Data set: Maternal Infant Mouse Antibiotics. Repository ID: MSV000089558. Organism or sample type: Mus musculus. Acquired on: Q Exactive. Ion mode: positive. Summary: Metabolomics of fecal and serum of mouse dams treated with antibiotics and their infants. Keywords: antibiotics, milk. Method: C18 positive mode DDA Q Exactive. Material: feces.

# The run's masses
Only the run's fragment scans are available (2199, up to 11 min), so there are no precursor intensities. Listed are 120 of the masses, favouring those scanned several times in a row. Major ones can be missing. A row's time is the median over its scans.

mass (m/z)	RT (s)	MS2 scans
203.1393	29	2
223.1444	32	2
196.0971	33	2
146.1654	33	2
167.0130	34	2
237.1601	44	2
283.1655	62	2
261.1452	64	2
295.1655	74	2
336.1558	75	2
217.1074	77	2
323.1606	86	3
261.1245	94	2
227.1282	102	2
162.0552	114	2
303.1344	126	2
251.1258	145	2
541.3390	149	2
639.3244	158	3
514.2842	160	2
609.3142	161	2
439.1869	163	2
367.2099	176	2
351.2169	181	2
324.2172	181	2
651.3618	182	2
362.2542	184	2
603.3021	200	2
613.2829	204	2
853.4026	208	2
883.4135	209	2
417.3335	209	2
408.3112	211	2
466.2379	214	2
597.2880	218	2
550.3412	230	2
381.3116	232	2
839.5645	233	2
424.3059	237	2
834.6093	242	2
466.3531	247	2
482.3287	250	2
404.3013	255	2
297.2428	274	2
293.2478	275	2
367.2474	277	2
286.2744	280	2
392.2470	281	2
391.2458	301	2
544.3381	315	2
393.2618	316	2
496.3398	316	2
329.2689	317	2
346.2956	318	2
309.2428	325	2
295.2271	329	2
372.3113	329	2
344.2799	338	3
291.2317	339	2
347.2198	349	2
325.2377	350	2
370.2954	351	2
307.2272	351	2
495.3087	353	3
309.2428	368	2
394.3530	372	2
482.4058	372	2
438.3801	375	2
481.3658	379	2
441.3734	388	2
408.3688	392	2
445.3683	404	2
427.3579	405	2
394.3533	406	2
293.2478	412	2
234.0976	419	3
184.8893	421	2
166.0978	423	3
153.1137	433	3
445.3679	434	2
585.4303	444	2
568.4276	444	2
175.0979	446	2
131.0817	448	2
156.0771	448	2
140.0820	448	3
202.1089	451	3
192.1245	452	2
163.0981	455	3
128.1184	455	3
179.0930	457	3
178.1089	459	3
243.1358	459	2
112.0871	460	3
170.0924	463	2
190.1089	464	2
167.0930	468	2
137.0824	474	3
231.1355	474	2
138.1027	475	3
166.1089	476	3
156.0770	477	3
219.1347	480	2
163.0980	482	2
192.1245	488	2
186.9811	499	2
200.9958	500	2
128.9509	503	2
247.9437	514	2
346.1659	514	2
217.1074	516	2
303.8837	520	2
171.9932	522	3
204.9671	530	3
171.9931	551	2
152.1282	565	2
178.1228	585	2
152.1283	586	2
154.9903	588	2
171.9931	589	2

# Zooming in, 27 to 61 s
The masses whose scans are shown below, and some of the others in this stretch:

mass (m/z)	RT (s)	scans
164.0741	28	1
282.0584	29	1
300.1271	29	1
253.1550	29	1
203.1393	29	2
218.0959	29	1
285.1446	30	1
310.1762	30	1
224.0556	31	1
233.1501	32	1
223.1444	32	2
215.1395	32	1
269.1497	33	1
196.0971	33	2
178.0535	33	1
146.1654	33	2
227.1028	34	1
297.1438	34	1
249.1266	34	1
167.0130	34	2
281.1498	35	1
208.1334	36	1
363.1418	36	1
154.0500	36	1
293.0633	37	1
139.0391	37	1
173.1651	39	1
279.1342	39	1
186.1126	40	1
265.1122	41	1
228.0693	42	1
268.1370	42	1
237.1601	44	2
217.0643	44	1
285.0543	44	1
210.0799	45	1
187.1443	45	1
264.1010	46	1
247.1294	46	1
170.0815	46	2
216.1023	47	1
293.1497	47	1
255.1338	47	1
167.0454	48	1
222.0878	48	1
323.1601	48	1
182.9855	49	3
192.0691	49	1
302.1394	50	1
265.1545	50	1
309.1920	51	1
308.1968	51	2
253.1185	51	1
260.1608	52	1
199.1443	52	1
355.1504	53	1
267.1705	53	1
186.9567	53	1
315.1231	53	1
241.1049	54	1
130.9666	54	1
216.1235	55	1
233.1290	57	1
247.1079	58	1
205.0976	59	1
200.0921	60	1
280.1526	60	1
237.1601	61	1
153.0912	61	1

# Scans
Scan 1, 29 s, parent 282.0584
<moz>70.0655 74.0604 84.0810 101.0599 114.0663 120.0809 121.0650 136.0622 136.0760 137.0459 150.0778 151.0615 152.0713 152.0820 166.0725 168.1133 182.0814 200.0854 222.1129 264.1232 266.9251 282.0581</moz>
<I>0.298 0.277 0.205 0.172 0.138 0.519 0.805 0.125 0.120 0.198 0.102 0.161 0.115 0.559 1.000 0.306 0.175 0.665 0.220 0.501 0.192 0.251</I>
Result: By mass alone: 152.0713 C8H10NO2+, 151.0615 C6H7N4O+, 137.0459 C5H5N4O+, 136.0622 C5H6N5+, 114.0663 C4H8N3O+, 101.0599 C5H9O2+, 84.0810 C5H10N+, 74.0604 C3H8NO+, 70.0655 C4H8N+. Often a marker: 84.0810 (lysine or pipecolate immonium), 70.0655 (proline immonium); isomers are possible. Candidate ion formulas, none certain: C8H16N3O4S2+, score 0.42.

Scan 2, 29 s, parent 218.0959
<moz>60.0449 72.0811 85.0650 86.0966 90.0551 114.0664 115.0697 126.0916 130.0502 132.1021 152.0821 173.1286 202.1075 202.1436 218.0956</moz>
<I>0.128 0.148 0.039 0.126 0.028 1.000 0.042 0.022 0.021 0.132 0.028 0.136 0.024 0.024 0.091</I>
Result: Candidate ion formulas, none certain: C8H16N3O2S+, score 0.86. Top candidate: [M+H]+ of C8H15N3O2S. If C8H16N3O2S+: fragment formulas: 132.1021 C6H14NO2+, 114.0664 C4H8N3O+, 86.0966 C5H12N+, 72.0811 C4H10N+, 60.0449 C2H6NO+.

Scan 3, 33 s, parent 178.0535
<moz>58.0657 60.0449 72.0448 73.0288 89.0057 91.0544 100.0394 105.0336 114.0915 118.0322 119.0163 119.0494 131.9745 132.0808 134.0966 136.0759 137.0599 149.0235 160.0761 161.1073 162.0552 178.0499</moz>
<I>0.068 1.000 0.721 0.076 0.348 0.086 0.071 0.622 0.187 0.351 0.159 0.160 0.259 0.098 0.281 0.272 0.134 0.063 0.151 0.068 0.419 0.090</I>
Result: Ion C6H12NO3S+, likely [M+H]+ of C6H11NO3S; structure open.
Structure candidates for C6H11NO3S [M+H]+, most likely first: 0.31 3-(acetamidomethylsulfanyl)propanoic acid, CC(=O)NCSCCC(=O)O; 0.69 not listed
Peaks: 58.0657 C3H8N+ (C3H4O3S lost); 60.0449 C2H6NO+ (C4H6O2S lost); 72.0448 C3H6NO+ (C3H6O2S lost); 73.0288 C3H5O2+ (C3H7NOS lost); 89.0057 C3H5OS+ (C3H7NO2 lost); 100.0394 C4H6NO2+ (C2H6OS lost); 114.0915 C6H12NO+ (O2S lost); 118.0322 C4H8NOS+ (C2H4O2 lost); 119.0163 C4H7O2S+ (C2H5NO lost)

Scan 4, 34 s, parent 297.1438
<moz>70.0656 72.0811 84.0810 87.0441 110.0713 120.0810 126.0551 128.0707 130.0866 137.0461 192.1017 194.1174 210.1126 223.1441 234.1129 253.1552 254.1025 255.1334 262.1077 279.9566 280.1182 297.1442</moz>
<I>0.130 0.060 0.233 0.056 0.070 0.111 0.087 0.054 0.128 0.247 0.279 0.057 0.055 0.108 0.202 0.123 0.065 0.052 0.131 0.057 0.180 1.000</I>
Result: Mass differences fit NH3 to 280.1182, H2O + NH3 to 262.1077, CO2 to 253.1552, C2H2O3 to 223.1441. By mass alone: 137.0461 C5H5N4O+, 130.0866 C6H12NO2+, 128.0707 C6H10NO2+, 126.0551 C6H8NO2+, 120.0810 C8H10N+, 110.0713 C5H8N3+, 87.0441 C4H7O2+, 84.0810 C5H10N+, 72.0811 C4H10N+, 70.0656 C4H8N+. Often a marker: 120.0810 (phenylalanine immonium), 110.0713 (histidine immonium), 84.0810 (lysine or pipecolate immonium); isomers are possible.

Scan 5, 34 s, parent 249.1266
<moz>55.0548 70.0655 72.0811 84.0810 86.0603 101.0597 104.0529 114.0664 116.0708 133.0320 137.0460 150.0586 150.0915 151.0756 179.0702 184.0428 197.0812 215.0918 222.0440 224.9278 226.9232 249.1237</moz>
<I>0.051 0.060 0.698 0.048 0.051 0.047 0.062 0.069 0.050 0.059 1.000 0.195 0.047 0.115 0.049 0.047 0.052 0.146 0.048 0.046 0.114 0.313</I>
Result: Best ion formula, uncertain: C10H21N2O3S+. A better scan would help confirm this.

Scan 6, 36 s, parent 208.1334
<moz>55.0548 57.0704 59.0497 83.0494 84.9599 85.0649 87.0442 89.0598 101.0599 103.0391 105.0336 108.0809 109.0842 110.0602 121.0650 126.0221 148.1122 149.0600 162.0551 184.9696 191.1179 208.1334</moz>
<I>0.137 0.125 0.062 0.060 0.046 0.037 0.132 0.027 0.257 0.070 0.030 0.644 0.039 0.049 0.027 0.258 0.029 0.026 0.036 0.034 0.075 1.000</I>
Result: Best ion formula, uncertain: C12H18NO2+.
Peaks: 55.0548 C4H7+ (C8H11NO2 lost); 57.0704 C4H9+ (C8H9NO2 lost); 59.0497 C3H7O+ (C9H11NO lost); 83.0494 C5H7O+ (C7H11NO lost); 85.0649 C5H9O+ (C7H9NO lost); 87.0442 C4H7O2+ (C8H11N lost); 101.0599 C5H9O2+ (C7H9N lost); 105.0336 C7H5O+ (C5H13NO lost); 108.0809 C7H10N+ (C5H8O2 lost); 110.0602 C6H8NO+ (C6H10O lost); 121.0650 C8H9O+ (C4H9NO lost); 148.1122 C10H14N+ (C2H4O2 lost); 149.0600 C9H9O2+ (C3H9N lost); 208.1334 C12H18NO2+ precursor

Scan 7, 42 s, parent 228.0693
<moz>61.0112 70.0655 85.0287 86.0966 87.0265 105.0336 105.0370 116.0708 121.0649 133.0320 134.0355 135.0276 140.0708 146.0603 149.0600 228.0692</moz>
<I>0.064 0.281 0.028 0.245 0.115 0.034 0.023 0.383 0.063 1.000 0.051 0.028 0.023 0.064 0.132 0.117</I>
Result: Best ion formula, uncertain: C10H14NO3S+. This spectrum alone may not be enough to confirm it.
Structure candidates for C10H14NO3S [M]+, most likely first: 0.13 CSCCC(C(=O)O)[n+]1cccc(O)c1 (in silico); 0.87 not listed
Peaks: 61.0112 C2H5S+ (C8H9NO3 lost); 70.0655 C4H8N+ (C6H6O3S lost); 87.0265 C4H7S+ (C6H7NO3 lost); 116.0708 C5H10NO2+ (C5H4OS lost); 121.0649 C8H9O+ (C2H5NO2S lost); 133.0320 C5H9O2S+ (C5H5NO lost); 146.0603 C9H8NO+; 149.0600 C9H9O2+ (CH5NOS lost); 228.0692 C10H14NO3S+ precursor

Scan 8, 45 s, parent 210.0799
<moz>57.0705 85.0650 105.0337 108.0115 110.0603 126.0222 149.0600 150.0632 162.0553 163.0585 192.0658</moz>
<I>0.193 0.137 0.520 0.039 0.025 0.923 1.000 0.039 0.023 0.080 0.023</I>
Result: Ion C7H16NO4S+, likely [M+H]+ of C7H15NO4S; structure open. Class: Fatty Acyls.
Structure candidates for C7H15NO4S [M+H]+, most likely first: 0.06 Tau-C5:0, CCCCC(=O)NCCS(=O)(=O)O (in silico); 0.05 CC(C)CC(=O)NCCS(=O)(=O)O (in silico); 0.89 not listed
Peaks: 57.0705 C4H9+ (C3H7NO4S lost); 85.0650 C5H9O+ (C2H7NO3S lost); 105.0337 C7H5O+; 126.0222 C2H8NO3S+ (C5H8O lost)

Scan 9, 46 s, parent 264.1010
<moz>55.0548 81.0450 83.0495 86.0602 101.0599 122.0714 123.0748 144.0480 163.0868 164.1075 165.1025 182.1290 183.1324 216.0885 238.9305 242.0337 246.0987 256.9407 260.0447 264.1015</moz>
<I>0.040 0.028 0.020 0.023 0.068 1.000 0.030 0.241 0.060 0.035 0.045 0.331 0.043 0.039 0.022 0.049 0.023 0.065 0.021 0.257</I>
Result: By mass alone: 122.0714 C6H8N3+, 101.0599 C5H9O2+.

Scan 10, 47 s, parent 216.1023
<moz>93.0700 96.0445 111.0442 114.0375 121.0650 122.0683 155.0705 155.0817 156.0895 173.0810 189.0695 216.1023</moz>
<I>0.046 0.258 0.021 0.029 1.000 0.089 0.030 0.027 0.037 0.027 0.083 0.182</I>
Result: Ion C13H14NO2+, likely [M+H]+ of C13H13NO2; structure open.
Peaks: 93.0700 C7H9+ (C6H5NO2 lost); 96.0445 C5H6NO+ (C8H8O lost); 121.0650 C8H9O+ (C5H5NO lost); 216.1023 C13H14NO2+ precursor

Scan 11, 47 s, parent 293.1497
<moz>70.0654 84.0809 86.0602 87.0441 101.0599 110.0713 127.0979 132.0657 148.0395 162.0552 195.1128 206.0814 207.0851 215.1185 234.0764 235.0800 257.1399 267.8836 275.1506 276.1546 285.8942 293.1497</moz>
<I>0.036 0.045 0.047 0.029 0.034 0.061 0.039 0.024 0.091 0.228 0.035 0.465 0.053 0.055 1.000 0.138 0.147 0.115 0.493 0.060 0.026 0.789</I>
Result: Best ion formula, uncertain: C15H21N2O4+. This spectrum alone may not be enough to confirm it.
Peaks: 84.0809 C5H10N+; 86.0602 C4H8NO+; 148.0395 C8H6NO2+ (C7H15NO2 lost); 162.0552 C9H8NO2+ (C6H13NO2 lost); 206.0814 C11H12NO3+ (C4H9NO lost); 215.1185 C13H15N2O+ (C2H6O3 lost); 234.0764 C12H12NO4+ (C3H9N lost); 293.1497 C15H21N2O4+ precursor

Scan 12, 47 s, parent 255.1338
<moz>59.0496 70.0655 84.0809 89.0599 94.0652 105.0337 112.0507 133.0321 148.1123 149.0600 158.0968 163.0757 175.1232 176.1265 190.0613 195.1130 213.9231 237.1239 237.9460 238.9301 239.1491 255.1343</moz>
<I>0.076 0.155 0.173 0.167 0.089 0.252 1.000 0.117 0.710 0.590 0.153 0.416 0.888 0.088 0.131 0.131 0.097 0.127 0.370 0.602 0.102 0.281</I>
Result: Composition C12H19N2O4+; not identified further. Class: Carboxylic acids and derivatives.
Peaks: 59.0496 C3H7O+ (C9H12N2O3 lost); 70.0655 C4H8N+ (C8H11NO4 lost); 84.0809 C5H10N+ (C7H9NO4 lost); 89.0599 C4H9O2+ (C8H10N2O2 lost); 94.0652 C6H8N+ (C6H11NO4 lost); 105.0337 C7H5O+ (C5H14N2O3 lost); 148.1123 C10H14N+ (C2H5NO4 lost); 149.0600 C9H9O2+ (C3H10N2O2 lost); 158.0968 C11H12N+; 163.0757 C10H11O2+ (C2H8N2O2 lost); 175.1232 C11H15N2+ (CH4O4 lost); 195.1130 C10H15N2O2+ (C2H4O2 lost); 237.1239 C12H17N2O3+ (H2O lost); 255.1343 C12H19N2O4+ precursor

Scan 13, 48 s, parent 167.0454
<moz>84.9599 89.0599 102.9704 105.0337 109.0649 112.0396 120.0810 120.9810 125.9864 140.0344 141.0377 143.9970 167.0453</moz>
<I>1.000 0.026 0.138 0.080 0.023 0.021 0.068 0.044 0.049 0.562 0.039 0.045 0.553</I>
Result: Ion C7H7N2O3+, likely [M+H]+ of C7H6N2O3; structure open. Much of the strong signal is not assigned to this ion.

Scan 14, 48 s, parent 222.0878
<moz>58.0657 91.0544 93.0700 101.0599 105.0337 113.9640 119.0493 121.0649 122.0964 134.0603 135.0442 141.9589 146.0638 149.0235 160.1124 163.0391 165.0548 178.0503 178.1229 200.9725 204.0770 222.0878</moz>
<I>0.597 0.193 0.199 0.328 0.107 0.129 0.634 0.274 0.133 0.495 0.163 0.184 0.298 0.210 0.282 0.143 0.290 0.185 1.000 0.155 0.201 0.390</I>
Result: Best ion formula, uncertain: C10H12N3O3+. This spectrum alone may not be enough to confirm it.
Structure candidates for C10H11N3O3 [M+H]+, most likely first: 0.12 phorbatopsin B, NC1=NC(=O)C(C(O)c2ccc(O)cc2)N1; 0.88 not listed
Peaks: 58.0657 C3H8N+ (C7H4N2O3 lost); 91.0544 C7H7+ (C3H5N3O3 lost); 93.0700 C7H9+ (C3H3N3O3 lost); 101.0599 C5H9O2+ (C5H3N3O lost); 105.0337 C7H5O+ (C3H7N3O2 lost); 119.0493 C8H7O+ (C2H5N3O2 lost); 121.0649 C8H9O+ (C2H3N3O2 lost); 122.0964 C8H12N+ (C2N2O3 lost); 134.0603 C8H8NO+ (C2H4N2O2 lost); 135.0442 C8H7O2+ (C2H5N3O lost); 149.0235 C8H5O3+ (C2H7N3 lost); 163.0391 C9H7O3+ (CH5N3 lost); 165.0548 C9H9O3+ (CH3N3 lost); 178.0503 C9H8NO3+ (CH4N2 lost); 204.0770 C10H10N3O2+ (H2O lost); 222.0878 C10H12N3O3+ precursor

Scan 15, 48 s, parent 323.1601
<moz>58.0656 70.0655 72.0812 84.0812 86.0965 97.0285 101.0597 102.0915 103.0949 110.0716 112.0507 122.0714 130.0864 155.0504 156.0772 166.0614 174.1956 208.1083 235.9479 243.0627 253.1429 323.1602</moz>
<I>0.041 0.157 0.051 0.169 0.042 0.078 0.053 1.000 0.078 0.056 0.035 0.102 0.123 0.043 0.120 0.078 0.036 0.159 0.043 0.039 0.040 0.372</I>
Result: Composition C16H23N2O5+; not identified further. A better scan would help confirm this.
Peaks: 58.0656 C3H8N+; 70.0655 C4H8N+; 72.0812 C4H10N+; 84.0812 C5H10N+; 86.0965 C5H12N+; 97.0285 C5H5O2+; 101.0597 C5H9O2+; 102.0915 C5H12NO+; 130.0864 C6H12NO2+ (C10H11NO3 lost); 253.1429 C14H21O4+ (C2H2N2O lost); 323.1602 C16H23N2O5+ precursor

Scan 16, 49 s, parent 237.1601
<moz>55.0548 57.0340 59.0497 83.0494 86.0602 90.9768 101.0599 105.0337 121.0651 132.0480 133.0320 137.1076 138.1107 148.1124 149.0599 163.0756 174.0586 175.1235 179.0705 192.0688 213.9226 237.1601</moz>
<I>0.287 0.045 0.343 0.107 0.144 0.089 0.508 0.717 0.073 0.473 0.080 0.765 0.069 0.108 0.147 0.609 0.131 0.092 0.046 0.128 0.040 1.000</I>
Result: Best ion formula, uncertain: C13H21N2O2+.
Peaks: 55.0548 C4H7+ (C9H14N2O2 lost); 57.0340 C3H5O+ (C10H16N2O lost); 59.0497 C3H7O+ (C10H14N2O lost); 83.0494 C5H7O+ (C8H14N2O lost); 86.0602 C4H8NO+ (C9H13NO lost); 101.0599 C5H9O2+ (C8H12N2 lost); 105.0337 C7H5O+ (C6H16N2O lost); 121.0651 C8H9O+ (C5H12N2O lost); 137.1076 C8H13N2+ (C5H8O2 lost); 148.1124 C10H14N+ (C3H7NO2 lost); 149.0599 C9H9O2+ (C4H12N2 lost); 163.0756 C10H11O2+ (C3H10N2 lost); 175.1235 C11H15N2+ (C2H6O2 lost); 237.1601 C13H21N2O2+ precursor

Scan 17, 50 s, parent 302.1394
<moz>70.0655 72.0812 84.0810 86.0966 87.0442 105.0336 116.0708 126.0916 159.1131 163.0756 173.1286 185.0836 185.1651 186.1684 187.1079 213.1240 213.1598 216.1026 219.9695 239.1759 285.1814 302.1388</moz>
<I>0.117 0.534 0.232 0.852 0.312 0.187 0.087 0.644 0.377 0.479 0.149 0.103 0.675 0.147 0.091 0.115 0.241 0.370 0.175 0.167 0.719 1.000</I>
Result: By mass alone: 173.1286 C8H17N2O2+, 159.1131 C7H15N2O2+, 126.0916 C7H12NO+, 116.0708 C5H10NO2+, 87.0442 C4H7O2+, 86.0966 C5H12N+, 84.0810 C5H10N+, 72.0812 C4H10N+, 70.0655 C4H8N+. Often a marker: 86.0966 (leucine or isoleucine immonium), 84.0810 (lysine or pipecolate immonium); isomers are possible.

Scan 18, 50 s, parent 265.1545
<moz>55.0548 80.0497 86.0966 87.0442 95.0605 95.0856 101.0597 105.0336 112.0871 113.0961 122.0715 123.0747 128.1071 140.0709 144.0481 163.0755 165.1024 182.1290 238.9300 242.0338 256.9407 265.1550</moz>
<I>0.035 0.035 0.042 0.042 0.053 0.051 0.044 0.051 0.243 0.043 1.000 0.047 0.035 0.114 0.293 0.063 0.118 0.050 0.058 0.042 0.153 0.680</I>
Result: By mass alone: 165.1024 C9H13N2O+, 140.0709 C7H10NO2+, 112.0871 C5H10N3+, 95.0856 C7H11+, 95.0605 C5H7N2+.

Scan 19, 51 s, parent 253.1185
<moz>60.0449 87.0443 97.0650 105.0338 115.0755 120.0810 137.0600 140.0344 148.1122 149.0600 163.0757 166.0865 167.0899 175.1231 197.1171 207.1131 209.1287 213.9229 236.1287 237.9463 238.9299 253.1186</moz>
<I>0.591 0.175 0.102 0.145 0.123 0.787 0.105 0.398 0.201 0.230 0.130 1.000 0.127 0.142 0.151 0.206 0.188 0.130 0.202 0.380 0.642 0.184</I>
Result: [M+H]+ of C12H16N2O4; probably Ser-phe, NC(CO)C(=O)NC(Cc1ccccc1)C(=O)O or a near isomer. Class: Carboxylic acids and derivatives.
Structure candidates for C12H16N2O4 [M+H]+, most likely first: 0.47 Ser-phe, NC(CO)C(=O)NC(Cc1ccccc1)C(=O)O; 0.53 not listed
Peaks: 60.0449 C2H6NO+ (C10H11NO3 lost); 87.0443 C4H7O2+ (C8H10N2O2 lost); 97.0650 C6H9O+ (C6H8N2O3 lost); 105.0338 C7H5O+ (C5H12N2O3 lost); 115.0755 C6H11O2+ (C6H6N2O2 lost); 120.0810 C8H10N+ (C4H7NO4 lost); 137.0600 C8H9O2+ (C4H8N2O2 lost); 140.0344 C6H6NO3+ (C6H11NO lost); 148.1122 C10H14N+ (C2H3NO4 lost); 149.0600 C9H9O2+ (C3H8N2O2 lost); 163.0757 C10H11O2+ (C2H6N2O2 lost); 166.0865 C9H12NO2+ (C3H5NO2 lost); 175.1231 C11H15N2+ (CH2O4 lost); 197.1171 C11H17O3+ (CN2O lost); 207.1131 C11H15N2O2+ (CH2O2 lost); 209.1287 C11H17N2O2+ (CO2 lost); 253.1186 C12H17N2O4+ precursor

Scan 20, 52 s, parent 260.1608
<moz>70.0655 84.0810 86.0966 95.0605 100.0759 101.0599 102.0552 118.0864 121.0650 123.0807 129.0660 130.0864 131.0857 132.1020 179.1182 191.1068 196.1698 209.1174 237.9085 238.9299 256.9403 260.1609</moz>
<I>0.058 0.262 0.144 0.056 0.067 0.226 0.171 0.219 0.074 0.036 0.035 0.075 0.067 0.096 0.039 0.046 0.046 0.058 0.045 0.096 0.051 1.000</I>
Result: Best ion formula, uncertain: C11H22N3O4+.
Peaks: 70.0655 C4H8N+ (C7H14N2O4 lost); 84.0810 C5H10N+ (C6H12N2O4 lost); 86.0966 C5H12N+ (C6H10N2O4 lost); 95.0605 C5H7N2+ (C6H15NO4 lost); 100.0759 C5H10NO+ (C6H12N2O3 lost); 101.0599 C5H9O2+ (C6H13N3O2 lost); 102.0552 C4H8NO2+ (C7H14N2O2 lost); 118.0864 C5H12NO2+ (C6H10N2O2 lost); 121.0650 C8H9O+; 123.0807 C8H11O+ (C3H11N3O3 lost); 129.0660 C5H9N2O2+ (C6H13NO2 lost); 130.0864 C6H12NO2+ (C5H10N2O2 lost); 131.0857 C10H11+; 132.1020 C6H14NO2+ (C5H8N2O2 lost); 179.1182 C10H15N2O+; 260.1609 C11H22N3O4+ precursor

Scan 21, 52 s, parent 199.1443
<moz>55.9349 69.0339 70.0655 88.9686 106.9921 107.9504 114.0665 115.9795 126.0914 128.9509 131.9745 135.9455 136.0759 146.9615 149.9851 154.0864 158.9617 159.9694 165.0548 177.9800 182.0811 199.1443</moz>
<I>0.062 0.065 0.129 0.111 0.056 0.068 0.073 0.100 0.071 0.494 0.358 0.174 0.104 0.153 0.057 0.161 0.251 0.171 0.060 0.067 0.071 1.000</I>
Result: Composition C10H19N2O2+; not identified further. A better scan would help confirm this. Much of the strong signal is not assigned to this ion.

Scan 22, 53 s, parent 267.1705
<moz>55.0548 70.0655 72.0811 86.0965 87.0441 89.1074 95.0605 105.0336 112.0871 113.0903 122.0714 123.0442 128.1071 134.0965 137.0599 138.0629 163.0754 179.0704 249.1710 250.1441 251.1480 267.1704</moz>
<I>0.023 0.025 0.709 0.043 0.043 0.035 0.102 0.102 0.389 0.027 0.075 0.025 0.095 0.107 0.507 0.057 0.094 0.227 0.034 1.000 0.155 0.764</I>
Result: Tentatively COc1cc(CCC(=O)NCCCCN)ccc1O (C14H22N2O3, [M+H]+). Class: Phenols.
Structure candidates for C14H22N2O3 [M+H]+, most likely first: 0.57 COc1cc(CCC(=O)NCCCCN)ccc1O; 0.04 COc1ccc(CCC(=O)NCCCCN)cc1O (in silico); 0.39 not listed
Peaks: 72.0811 C4H10N+ (C10H13NO3 lost); 86.0965 C5H12N+ (C9H11NO3 lost); 87.0441 C4H7O2+ (C10H16N2O lost); 95.0605 C5H7N2+ (C9H16O3 lost); 105.0336 C7H5O+ (C7H18N2O2 lost); 128.1071 C7H14NO+ (C7H9NO2 lost); 134.0965 C9H12N+ (C5H11NO3 lost); 137.0599 C8H9O2+ (C6H14N2O lost); 163.0754 C10H11O2+ (C4H12N2O lost); 179.0704 C10H11O3+ (C4H12N2 lost); 250.1441 C14H20NO3+ (NH3 lost); 267.1704 C14H23N2O3+ precursor

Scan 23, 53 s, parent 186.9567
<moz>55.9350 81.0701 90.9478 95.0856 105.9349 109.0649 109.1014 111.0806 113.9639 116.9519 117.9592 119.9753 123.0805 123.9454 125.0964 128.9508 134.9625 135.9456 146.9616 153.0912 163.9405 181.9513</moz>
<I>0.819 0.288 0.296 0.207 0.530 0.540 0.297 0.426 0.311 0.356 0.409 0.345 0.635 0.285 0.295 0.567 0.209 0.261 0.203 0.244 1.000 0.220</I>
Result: Reads as inorganic or metal-containing ion. A better scan would help confirm this.

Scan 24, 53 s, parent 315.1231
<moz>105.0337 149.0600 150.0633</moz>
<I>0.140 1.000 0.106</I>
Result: [M+H]+ of C18H18O5, probably Diethylene glycol dibenzoate, O=C(OCCOCCOC(=O)c1ccccc1)c1ccccc1.
Structure candidates for C18H18O5 [M+H]+, most likely first: 0.84 Diethylene glycol dibenzoate, O=C(OCCOCCOC(=O)c1ccccc1)c1ccccc1; 0.16 not listed
Peaks: 105.0337 C7H5O+ benzoyl; 149.0600 C9H9O2+ (*CCOC(=O)c1ccccc1)

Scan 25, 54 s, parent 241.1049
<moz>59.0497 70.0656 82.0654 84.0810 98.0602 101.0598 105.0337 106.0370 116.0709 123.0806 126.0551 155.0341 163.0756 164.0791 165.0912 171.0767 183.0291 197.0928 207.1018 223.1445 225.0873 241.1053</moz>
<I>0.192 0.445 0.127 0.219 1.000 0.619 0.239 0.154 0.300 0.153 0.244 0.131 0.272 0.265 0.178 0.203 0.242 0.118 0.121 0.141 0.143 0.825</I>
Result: By mass alone: 171.0767 C7H11N2O3+, 116.0709 C5H10NO2+, 101.0598 C5H9O2+, 98.0602 C5H8NO+, 84.0810 C5H10N+, 82.0654 C5H8N+, 70.0656 C4H8N+, 59.0497 C3H7O+. Often a marker: 84.0810 (lysine or pipecolate immonium), 70.0656 (proline immonium); isomers are possible. Candidate ion formulas, none certain: C8H13N6O3+, score 0.42.

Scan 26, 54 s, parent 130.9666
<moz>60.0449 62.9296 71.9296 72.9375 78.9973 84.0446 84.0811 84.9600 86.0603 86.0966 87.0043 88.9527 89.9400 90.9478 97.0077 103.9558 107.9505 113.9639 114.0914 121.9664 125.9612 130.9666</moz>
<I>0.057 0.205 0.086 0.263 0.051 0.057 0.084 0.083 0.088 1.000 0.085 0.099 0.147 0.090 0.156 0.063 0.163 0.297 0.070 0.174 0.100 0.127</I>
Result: Likely iron adduct ion: FeC2H5NO2+.

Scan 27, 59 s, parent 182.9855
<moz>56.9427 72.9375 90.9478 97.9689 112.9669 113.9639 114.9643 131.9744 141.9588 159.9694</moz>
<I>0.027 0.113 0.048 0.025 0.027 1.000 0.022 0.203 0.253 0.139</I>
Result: Reads as inorganic or metal-containing ion.

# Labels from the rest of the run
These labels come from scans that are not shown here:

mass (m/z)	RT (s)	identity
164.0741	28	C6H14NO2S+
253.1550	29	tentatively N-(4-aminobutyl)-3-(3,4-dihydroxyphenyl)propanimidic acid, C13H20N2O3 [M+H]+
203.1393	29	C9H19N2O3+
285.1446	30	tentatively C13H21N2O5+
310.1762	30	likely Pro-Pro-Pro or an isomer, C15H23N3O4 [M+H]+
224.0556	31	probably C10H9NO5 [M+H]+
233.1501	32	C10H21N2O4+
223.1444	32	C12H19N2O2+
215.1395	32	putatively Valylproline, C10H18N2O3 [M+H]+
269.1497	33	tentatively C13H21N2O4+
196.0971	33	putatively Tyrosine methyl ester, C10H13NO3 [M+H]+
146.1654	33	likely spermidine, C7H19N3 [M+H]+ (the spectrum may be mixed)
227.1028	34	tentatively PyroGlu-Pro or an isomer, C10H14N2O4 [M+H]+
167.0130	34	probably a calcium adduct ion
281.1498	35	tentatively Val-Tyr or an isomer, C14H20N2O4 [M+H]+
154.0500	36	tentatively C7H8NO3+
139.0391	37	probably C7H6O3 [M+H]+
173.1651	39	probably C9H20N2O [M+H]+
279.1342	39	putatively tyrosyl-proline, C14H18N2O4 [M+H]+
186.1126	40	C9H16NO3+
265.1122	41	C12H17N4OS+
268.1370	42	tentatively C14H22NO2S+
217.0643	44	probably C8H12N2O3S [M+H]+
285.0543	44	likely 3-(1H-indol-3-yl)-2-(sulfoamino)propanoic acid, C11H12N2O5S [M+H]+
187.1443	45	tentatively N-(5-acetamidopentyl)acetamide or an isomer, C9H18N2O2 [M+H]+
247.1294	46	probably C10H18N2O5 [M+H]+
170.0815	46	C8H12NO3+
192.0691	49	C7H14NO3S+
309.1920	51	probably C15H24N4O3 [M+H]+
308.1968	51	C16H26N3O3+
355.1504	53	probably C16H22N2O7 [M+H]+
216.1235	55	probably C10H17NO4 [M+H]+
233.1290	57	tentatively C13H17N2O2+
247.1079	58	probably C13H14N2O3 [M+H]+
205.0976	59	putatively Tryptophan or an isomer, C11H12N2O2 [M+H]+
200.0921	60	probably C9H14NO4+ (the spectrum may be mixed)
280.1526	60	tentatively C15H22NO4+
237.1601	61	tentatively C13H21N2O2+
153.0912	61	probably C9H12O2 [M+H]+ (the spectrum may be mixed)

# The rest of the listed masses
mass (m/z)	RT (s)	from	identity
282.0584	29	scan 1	unlabelled
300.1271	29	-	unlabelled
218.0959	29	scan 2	unlabelled
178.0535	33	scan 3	probably C6H11NO3S [M+H]+
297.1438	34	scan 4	unlabelled
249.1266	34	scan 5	tentatively C10H21N2O3S+
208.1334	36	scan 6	tentatively C12H18NO2+
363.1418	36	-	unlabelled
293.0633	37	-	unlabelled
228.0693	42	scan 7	tentatively C10H14NO3S+
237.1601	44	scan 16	tentatively C13H21N2O2+
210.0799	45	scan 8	probably C7H15NO4S [M+H]+
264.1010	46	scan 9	unlabelled
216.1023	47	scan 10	probably C13H13NO2 [M+H]+
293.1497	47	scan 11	tentatively C15H21N2O4+
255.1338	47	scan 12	C12H19N2O4+
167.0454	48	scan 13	probably C7H6N2O3 [M+H]+ (the spectrum may be mixed)
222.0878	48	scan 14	tentatively C10H12N3O3+
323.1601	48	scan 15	probably C16H23N2O5+
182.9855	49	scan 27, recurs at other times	probably an inorganic or metal-containing ion (perhaps background, or a peak's tail)
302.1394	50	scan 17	unlabelled
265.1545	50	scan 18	unlabelled
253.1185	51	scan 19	likely Ser-phe or an isomer, C12H16N2O4 [M+H]+
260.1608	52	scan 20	tentatively C11H22N3O4+
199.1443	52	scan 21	probably C10H19N2O2+ (the spectrum may be mixed)
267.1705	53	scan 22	tentatively COc1cc(CCC(=O)NCCCCN)ccc1O, C14H22N2O3 [M+H]+
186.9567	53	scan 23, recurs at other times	probably an inorganic or metal-containing ion (perhaps background, or a peak's tail)
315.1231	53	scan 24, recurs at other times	likely Diethylene glycol dibenzoate, C18H18O5 [M+H]+, usually a lab contaminant (perhaps background, or a peak's tail)
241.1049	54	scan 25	unlabelled
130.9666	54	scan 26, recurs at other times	probably an iron adduct ion (perhaps background, or a peak's tail)